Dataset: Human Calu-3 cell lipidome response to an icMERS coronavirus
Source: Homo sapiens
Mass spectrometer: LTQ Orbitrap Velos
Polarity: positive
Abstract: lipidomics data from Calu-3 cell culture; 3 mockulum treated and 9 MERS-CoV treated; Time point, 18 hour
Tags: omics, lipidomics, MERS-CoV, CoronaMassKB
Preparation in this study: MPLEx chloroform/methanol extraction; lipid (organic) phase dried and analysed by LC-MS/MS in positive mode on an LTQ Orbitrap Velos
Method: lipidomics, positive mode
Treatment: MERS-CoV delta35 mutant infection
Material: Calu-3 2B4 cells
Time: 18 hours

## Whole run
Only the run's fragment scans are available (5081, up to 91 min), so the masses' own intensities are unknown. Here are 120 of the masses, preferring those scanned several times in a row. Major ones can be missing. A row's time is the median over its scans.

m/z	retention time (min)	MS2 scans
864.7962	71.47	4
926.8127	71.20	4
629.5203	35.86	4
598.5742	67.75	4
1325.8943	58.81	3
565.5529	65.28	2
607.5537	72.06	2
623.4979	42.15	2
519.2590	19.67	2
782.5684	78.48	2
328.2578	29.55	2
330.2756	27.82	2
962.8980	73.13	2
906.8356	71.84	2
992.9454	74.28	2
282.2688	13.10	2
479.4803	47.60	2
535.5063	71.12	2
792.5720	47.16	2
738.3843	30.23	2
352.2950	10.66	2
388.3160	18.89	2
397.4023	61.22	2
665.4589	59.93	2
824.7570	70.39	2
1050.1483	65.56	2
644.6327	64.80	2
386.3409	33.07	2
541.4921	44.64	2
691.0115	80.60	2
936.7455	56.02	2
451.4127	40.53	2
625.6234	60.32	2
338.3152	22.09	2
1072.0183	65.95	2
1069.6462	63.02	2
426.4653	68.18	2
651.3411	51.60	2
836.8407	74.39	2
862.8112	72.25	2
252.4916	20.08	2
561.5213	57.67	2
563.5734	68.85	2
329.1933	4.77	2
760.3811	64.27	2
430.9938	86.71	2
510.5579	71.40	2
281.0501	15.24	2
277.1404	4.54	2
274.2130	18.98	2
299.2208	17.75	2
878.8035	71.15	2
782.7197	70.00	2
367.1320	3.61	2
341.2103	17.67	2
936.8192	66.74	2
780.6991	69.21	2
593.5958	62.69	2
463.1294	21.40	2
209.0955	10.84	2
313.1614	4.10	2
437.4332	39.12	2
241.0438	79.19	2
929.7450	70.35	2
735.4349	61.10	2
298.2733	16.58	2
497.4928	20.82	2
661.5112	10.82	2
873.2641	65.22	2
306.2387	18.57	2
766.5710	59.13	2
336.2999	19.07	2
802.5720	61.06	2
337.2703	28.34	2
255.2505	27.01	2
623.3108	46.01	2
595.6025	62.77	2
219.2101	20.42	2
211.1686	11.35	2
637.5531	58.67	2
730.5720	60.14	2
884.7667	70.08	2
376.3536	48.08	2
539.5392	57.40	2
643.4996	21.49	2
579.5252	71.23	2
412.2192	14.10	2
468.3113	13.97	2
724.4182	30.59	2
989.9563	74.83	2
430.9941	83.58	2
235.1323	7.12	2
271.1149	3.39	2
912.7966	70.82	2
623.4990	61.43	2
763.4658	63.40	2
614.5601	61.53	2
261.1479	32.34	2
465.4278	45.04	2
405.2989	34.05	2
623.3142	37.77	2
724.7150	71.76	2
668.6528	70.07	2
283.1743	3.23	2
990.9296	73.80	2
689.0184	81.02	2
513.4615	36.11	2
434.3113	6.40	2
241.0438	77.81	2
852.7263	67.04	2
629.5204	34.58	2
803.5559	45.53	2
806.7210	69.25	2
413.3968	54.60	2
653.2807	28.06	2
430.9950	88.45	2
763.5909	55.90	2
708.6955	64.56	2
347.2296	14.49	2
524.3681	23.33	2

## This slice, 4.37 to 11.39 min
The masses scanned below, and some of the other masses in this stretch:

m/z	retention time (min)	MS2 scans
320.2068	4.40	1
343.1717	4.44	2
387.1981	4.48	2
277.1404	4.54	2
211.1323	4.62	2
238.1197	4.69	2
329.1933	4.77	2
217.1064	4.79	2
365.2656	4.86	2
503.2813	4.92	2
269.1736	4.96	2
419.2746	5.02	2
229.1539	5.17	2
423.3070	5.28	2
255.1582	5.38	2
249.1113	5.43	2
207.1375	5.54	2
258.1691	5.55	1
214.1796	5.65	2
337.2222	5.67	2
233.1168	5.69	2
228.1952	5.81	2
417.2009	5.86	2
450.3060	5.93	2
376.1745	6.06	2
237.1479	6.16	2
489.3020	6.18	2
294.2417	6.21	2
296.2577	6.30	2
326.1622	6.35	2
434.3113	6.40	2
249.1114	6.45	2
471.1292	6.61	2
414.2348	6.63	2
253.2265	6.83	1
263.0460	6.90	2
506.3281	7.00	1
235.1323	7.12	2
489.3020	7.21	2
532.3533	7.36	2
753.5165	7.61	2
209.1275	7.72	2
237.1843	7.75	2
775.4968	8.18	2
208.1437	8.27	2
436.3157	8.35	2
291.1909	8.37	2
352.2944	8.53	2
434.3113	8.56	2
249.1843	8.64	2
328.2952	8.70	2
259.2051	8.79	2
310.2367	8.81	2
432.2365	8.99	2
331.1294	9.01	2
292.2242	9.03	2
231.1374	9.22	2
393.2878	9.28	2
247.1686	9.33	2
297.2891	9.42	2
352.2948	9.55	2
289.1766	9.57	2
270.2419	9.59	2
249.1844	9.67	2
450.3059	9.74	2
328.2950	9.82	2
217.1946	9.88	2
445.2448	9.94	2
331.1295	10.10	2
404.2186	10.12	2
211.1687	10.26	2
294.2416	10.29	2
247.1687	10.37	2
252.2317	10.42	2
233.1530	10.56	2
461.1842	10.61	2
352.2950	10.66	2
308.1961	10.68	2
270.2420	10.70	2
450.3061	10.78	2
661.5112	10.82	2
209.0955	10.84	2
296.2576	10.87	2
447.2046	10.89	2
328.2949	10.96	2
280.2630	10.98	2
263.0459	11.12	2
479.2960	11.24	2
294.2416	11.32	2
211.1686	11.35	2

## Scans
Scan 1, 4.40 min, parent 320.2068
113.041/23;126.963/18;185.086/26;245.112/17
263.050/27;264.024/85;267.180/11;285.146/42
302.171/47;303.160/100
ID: Best ion formula, uncertain: C15H30NO6+. A better scan would help confirm this. Much of the strong signal is not assigned to this ion.

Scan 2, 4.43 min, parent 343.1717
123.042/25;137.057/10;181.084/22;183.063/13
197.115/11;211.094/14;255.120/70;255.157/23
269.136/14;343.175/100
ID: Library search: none. Ranked ion formulas (unconfirmed): C15H28NaO7+, score 0.28. Neutral losses: C6H10O4 to 197.115.

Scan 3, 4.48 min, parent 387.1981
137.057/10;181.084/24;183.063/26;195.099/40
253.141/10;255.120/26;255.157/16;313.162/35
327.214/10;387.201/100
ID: Ion C17H32NaO8+, likely [M+Na]+ of C17H32O8; structure open. Estimated probability 0.85.
Assigned peaks:
387.201: C17H32NaO8+ precursor
313.162: C14H26NaO6+ loss of C3H6O2
255.157: C12H24NaO4+ loss of C5H8O4
255.120: C11H20NaO5+ loss of C6H12O3
253.141: C12H22NaO4+ loss of C5H10O4
195.099: C9H16NaO3+ loss of C8H16O5
183.063: C7H12NaO4+
181.084: C8H14NaO3+
137.057: C6H10NaO2+

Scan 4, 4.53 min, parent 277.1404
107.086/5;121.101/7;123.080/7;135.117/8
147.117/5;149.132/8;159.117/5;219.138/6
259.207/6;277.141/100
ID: Best ion formula, uncertain: C14H22NaO4+. A better scan would help confirm this. Estimated probability 0.72.
Assigned peaks:
277.141: C14H22NaO4+ precursor
219.138: C14H19O2+
159.117: C12H15+
149.132: C11H17+ loss of C3H5NaO4
147.117: C11H15+ loss of C3H7NaO4
135.117: C10H15+ loss of C4H7NaO4
123.080: C8H11O+ loss of C6H11NaO3
121.101: C9H13+ loss of C5H9NaO4
107.086: C8H11+ loss of C6H11NaO4

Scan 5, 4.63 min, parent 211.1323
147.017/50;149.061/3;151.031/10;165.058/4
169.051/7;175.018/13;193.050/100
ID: The ion is C12H19O3+. A better scan would help confirm this. Much of the strong signal is not assigned to this ion.

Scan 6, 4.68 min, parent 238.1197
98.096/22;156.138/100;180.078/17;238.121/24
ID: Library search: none. Ranked ion formulas (unconfirmed): C9H21NO4P+, score 0.26. Small ions: 156.138 C9H18NO+, 98.096 C6H12N+.

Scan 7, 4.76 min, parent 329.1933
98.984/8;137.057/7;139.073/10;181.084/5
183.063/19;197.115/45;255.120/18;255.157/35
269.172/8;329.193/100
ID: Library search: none. Ranked ion formulas (unconfirmed): C15H30NaO6+, score 0.10. Neutral losses: C2H4O2 to 269.172.

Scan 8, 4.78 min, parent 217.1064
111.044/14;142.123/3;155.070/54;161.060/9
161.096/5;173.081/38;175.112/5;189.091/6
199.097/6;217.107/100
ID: Best ion formula, uncertain: C10H17O5+. The call may need more than this one scan. Estimated probability 0.71.
Assigned peaks:
217.107: C10H17O5+ precursor
199.097: C10H15O4+ loss of H2O
173.081: C8H13O4+ loss of C2H4O
155.070: C8H11O3+ loss of C2H6O2
111.044: C6H7O2+ loss of C4H10O3
Chance of each structure:
Lactone G (AA-DEG), O=C1CCCCC(=O)OCCOCCO1 as [M+H]+ 0.27
bis(2-hydroxyethyl) hexanedioate, O=C(CCCCC(=O)OCCO)OCCO as [M+H-H2O]+ 0.11
something else 0.62

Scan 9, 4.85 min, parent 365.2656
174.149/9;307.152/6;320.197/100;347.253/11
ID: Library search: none. No formula scored well. Small ions: 174.149 C9H20NO2+.

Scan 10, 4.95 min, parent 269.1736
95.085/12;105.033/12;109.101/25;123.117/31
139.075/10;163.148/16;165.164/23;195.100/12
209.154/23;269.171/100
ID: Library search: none. No formula scored well. Neutral losses: C2H4O2 to 209.154, C6H10O4 to 123.117. Small ions: 165.164 C12H21+, 163.148 C12H19+, 123.117 C9H15+, 109.101 C8H13+, 95.085 C7H11+.

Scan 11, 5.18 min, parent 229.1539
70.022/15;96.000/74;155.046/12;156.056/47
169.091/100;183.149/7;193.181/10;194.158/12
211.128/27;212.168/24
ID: Best ion formula, uncertain: C11H21N2O3+. A better scan would help confirm this. Much of the strong signal is not assigned to this ion.

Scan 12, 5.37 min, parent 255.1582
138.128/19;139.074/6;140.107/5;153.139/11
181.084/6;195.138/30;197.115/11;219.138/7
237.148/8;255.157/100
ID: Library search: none. No formula scored well. Neutral losses: H2O to 237.148, 2 H2O to 219.138, C2H4O2 to 195.138. Small ions: 153.139 C9H17N2+, 138.128 C9H16N+.

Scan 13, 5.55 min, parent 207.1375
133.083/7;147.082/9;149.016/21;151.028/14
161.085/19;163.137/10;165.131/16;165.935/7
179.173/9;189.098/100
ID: The ion is C13H19O2+. A better scan would help confirm this. Much of the strong signal is not assigned to this ion.

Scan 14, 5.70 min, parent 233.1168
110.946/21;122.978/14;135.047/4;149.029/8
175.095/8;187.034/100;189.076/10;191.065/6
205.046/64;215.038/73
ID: The ion is C14H17O3+. A better scan would help confirm this. Much of the strong signal is not assigned to this ion.

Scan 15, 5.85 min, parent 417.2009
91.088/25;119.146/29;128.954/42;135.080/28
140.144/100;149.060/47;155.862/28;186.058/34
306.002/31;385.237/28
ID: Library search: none. No formula scored well. Small ions: 140.144 C9H18N+, 135.080 C9H11O+.

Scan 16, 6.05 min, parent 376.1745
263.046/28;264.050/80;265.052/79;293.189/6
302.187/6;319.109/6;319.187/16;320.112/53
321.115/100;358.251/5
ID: Best ion formula, uncertain: C20H26NO6+. A better scan would help confirm this.

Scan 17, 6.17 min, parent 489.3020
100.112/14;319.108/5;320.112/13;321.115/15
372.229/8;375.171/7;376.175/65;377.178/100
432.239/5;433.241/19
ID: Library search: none. No formula scored well. Neutral losses: C4H8 to 433.241. Small ions: 100.112 C6H14N+.

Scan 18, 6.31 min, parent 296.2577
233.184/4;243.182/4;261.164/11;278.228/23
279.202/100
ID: The ion is C18H34NO2+. A better scan would help confirm this. Much of the strong signal is not assigned to this ion.

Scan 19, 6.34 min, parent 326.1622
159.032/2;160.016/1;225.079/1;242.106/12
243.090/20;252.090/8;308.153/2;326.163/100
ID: Likely metal adduct ion. Estimated probability 0.62.

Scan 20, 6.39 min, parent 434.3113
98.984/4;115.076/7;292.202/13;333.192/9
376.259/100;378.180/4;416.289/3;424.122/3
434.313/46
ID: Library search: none. No formula scored well. Small ions: 115.076 C6H11O2+.

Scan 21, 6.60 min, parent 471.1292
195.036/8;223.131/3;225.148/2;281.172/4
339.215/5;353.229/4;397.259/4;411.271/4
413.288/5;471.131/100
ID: Best ion formula, uncertain: C19H30NaO8P2+. This ion alone may not settle the call.

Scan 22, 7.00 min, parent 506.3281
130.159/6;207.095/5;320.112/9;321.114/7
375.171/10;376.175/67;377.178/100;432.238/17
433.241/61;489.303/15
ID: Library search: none. No formula scored well. Neutral losses: NH3 to 489.303. Small ions: 130.159 C8H20N+.

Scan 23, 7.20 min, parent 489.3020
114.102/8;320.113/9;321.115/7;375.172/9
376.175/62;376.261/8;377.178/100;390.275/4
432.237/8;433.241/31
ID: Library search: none. No formula scored well. Neutral losses: C4H8 to 433.241. Small ions: 114.102 C5H12N3+.

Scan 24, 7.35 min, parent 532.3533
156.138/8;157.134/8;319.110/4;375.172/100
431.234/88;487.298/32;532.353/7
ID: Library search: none. No formula scored well. Neutral losses: C2H7N to 487.298. Small ions: 157.134 C8H17N2O+, 156.138 C9H18NO+.

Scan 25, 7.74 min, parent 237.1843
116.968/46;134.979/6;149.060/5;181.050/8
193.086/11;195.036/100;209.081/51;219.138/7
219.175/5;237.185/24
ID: The ion is C15H25O2+. A better scan would help confirm this. Much of the strong signal is not assigned to this ion.

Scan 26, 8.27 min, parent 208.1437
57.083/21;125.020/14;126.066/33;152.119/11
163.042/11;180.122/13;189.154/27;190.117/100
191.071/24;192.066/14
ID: The ion is C11H18N3O+. A better scan would help confirm this. Much of the strong signal is not assigned to this ion.

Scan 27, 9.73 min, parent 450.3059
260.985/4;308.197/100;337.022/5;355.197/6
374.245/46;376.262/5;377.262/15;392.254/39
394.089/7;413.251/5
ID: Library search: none. No formula scored well.

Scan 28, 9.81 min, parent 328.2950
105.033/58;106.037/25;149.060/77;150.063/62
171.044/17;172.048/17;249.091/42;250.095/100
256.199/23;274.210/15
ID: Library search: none. No formula scored well.

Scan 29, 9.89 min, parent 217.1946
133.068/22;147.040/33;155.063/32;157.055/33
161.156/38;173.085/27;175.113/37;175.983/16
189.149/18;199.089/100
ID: The ion is C16H25+. A better scan would help confirm this. Much of the strong signal is not assigned to this ion.

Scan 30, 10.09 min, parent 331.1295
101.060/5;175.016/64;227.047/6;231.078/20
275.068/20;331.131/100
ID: Best ion formula, uncertain: C15H24O6P+. Estimated probability 0.50.
Assigned peaks:
331.131: C15H24O6P+ precursor
275.068: C11H16O6P+ loss of C4H8
231.078: C10H16O4P+ loss of C5H8O2
227.047: C10H12O4P+ loss of C5H12O2
175.016: C6H8O4P+ loss of C9H16O2
101.060: C5H9O2+
Chance of each structure for C15H23O6P [M+H]+:
CCCCOP(=O)(OCC1(CO)COC1)Oc1ccccc1 (in silico) 0.15
something else 0.85

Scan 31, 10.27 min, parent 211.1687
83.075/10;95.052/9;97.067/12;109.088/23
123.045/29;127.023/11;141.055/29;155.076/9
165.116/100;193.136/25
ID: The ion is C13H23O2+. A better scan would help confirm this. Much of the strong signal is not assigned to this ion.

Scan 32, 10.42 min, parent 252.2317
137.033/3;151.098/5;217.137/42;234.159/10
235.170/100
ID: The ion is C16H30NO+. A better scan would help confirm this. Much of the strong signal is not assigned to this ion.

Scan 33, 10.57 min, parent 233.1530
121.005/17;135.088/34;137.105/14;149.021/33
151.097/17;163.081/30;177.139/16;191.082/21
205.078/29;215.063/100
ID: The ion is C15H21O2+. A better scan would help confirm this. Much of the strong signal is not assigned to this ion.

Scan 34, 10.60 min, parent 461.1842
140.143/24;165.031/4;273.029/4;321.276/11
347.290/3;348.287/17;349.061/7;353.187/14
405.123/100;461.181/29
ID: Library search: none. Ranked ion formulas (unconfirmed): C22H29N4O5S+, score 0.11. Neutral losses: C4H8 to 405.123. Small ions: 140.143 C9H18N+.

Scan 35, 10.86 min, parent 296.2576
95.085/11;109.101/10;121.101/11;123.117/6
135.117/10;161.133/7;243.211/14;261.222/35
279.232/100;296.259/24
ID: The ion is C18H34NO2+. Estimated probability 1.00.
Assigned peaks:
296.259: C18H34NO2+ precursor
279.232: C18H31O2+ loss of NH3
261.222: C18H29O+ loss of H2O + NH3
243.211: C18H27+ loss of 2 H2O + NH3
161.133: C12H17+
135.117: C10H15+ loss of C8H19NO2
123.117: C9H15+ loss of C9H19NO2
121.101: C9H13+ loss of C9H21NO2
109.101: C8H13+ loss of C10H21NO2
95.085: C7H11+

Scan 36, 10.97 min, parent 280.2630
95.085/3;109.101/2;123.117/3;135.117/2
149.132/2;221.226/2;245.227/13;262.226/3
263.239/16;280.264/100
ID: Best ion formula, uncertain: C18H34NO+. Estimated probability 0.88.
Assigned peaks:
280.264: C18H34NO+ precursor
245.227: C18H29+ loss of H2O + NH3
221.226: C16H29+ loss of C2H5NO
149.132: C11H17+ loss of C7H17NO
135.117: C10H15+ loss of C8H19NO
123.117: C9H15+ loss of C9H19NO
109.101: C8H13+ loss of C10H21NO
95.085: C7H11+ loss of C11H23NO

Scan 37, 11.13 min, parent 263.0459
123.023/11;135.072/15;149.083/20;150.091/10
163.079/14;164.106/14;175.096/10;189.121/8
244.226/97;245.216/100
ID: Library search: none. No formula scored well.

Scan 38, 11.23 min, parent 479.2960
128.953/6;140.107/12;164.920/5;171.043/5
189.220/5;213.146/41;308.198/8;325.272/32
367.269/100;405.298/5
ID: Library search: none. No formula scored well. Small ions: 140.107 C8H14NO+.

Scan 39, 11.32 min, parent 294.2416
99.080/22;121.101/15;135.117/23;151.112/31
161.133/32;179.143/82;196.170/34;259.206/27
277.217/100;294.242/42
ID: The ion is C18H32NO2+. Estimated probability 0.99.
Assigned peaks:
294.242: C18H32NO2+ precursor
277.217: C18H29O2+ loss of NH3
259.206: C18H27O+ loss of H2O + NH3
196.170: C12H22NO+ loss of C6H10O
179.143: C12H19O+ loss of C6H13NO
161.133: C12H17+ loss of C6H15NO2
151.112: C10H15O+ loss of C8H17NO
135.117: C10H15+ loss of C8H17NO2
121.101: C9H13+ loss of C9H19NO2
99.080: C6H11O+ loss of C12H21NO

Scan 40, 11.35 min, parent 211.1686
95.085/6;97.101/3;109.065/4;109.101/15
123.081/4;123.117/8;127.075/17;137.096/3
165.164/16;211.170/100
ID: Ion C13H23O2+, likely [M+H]+ of C13H22O2; structure open. Estimated probability 0.99.
Assigned peaks:
211.170: C13H23O2+ precursor
165.164: C12H21+ loss of CH2O2
137.096: C9H13O+ loss of C4H10O
127.075: C7H11O2+ loss of C6H12
123.117: C9H15+ loss of C4H8O2
123.081: C8H11O+ loss of C5H12O
109.101: C8H13+ loss of C5H10O2
109.065: C7H9O+ loss of C6H14O
97.101: C7H13+ loss of C6H10O2
95.085: C7H11+ loss of C6H12O2
Chance of each structure for C13H22O2 [M+H]+:
2-heptyl-3,4-dimethyl-2H-furan-5-one, CCCCCCCC1OC(=O)C(C)=C1C 0.17
5-methyl-3-(5-methylheptyl)furan-2(5H)-one, CCC(C)CCCCC1=CC(C)OC1=O 0.04
3-nonylideneoxolan-2-one, CCCCCCCCC=C1CCOC1=O 0.03
something else 0.76

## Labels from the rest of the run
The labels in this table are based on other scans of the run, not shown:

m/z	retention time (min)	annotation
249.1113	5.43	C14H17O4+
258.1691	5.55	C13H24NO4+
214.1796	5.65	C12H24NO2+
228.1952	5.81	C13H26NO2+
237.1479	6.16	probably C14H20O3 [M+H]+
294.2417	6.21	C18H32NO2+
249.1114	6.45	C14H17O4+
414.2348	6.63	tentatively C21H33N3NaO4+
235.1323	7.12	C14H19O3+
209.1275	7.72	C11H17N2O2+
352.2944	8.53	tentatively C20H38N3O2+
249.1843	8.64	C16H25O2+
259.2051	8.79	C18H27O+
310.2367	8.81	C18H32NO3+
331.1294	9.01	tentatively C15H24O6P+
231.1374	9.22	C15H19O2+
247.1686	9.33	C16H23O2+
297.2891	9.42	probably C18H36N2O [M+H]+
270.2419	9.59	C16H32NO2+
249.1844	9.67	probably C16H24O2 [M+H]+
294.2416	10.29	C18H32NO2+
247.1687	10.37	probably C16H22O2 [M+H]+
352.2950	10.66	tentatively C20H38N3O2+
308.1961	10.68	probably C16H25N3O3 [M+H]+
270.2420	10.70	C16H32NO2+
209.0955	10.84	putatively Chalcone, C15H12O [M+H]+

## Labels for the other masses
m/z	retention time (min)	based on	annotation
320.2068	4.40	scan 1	tentatively C15H30NO6+ (the spectrum may be mixed)
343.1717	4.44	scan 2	unknown
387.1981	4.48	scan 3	probably C17H32O8 [M+Na]+
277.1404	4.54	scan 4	tentatively C14H22NaO4+
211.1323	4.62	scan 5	probably C12H19O3+ (the spectrum may be mixed)
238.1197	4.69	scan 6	unknown
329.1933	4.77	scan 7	unknown
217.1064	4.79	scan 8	tentatively C10H17O5+
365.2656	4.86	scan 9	unknown
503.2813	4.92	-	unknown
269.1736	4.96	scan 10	unknown
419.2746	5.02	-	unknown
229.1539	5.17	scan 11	tentatively C11H21N2O3+ (the spectrum may be mixed)
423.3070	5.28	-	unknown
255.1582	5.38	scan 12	unknown
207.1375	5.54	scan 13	probably C13H19O2+ (the spectrum may be mixed)
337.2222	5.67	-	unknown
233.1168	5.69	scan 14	probably C14H17O3+ (the spectrum may be mixed)
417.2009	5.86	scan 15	unknown
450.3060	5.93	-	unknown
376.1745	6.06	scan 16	tentatively C20H26NO6+
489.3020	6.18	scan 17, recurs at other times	unknown (perhaps background, or a peak's tail)
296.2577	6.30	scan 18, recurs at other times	probably C18H34NO2+ (the spectrum may be mixed) (perhaps background, or a peak's tail)
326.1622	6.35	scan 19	probably a metal adduct ion
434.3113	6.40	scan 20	unknown
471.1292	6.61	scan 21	tentatively C19H30NaO8P2+
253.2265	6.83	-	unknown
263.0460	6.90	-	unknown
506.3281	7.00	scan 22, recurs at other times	unknown (perhaps background, or a peak's tail)
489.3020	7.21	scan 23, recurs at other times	unknown (perhaps background, or a peak's tail)
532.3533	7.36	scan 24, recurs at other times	unknown (perhaps background, or a peak's tail)
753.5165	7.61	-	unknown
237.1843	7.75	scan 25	probably C15H25O2+ (the spectrum may be mixed)
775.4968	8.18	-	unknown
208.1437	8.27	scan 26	probably C11H18N3O+ (the spectrum may be mixed)
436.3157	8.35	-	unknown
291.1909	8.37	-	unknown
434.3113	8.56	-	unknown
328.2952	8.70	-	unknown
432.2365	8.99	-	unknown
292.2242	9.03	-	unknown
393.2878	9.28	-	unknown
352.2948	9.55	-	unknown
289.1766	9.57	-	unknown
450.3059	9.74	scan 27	unknown
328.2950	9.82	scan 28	unknown
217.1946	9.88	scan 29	probably C16H25+ (the spectrum may be mixed)
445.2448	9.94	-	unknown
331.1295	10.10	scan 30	tentatively C15H24O6P+
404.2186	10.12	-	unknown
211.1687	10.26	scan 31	probably C13H23O2+ (the spectrum may be mixed)
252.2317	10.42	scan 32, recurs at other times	probably C16H30NO+ (the spectrum may be mixed) (perhaps background, or a peak's tail)
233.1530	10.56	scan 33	probably C15H21O2+ (the spectrum may be mixed)
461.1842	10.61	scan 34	unknown
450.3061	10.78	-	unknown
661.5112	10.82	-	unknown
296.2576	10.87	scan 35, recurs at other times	C18H34NO2+ (perhaps background, or a peak's tail)
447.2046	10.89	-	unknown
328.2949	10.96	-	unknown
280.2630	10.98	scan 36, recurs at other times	tentatively C18H34NO+ (perhaps background, or a peak's tail)
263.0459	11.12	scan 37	unknown
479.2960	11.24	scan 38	unknown
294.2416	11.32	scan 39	C18H32NO2+
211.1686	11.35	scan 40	probably C13H22O2 [M+H]+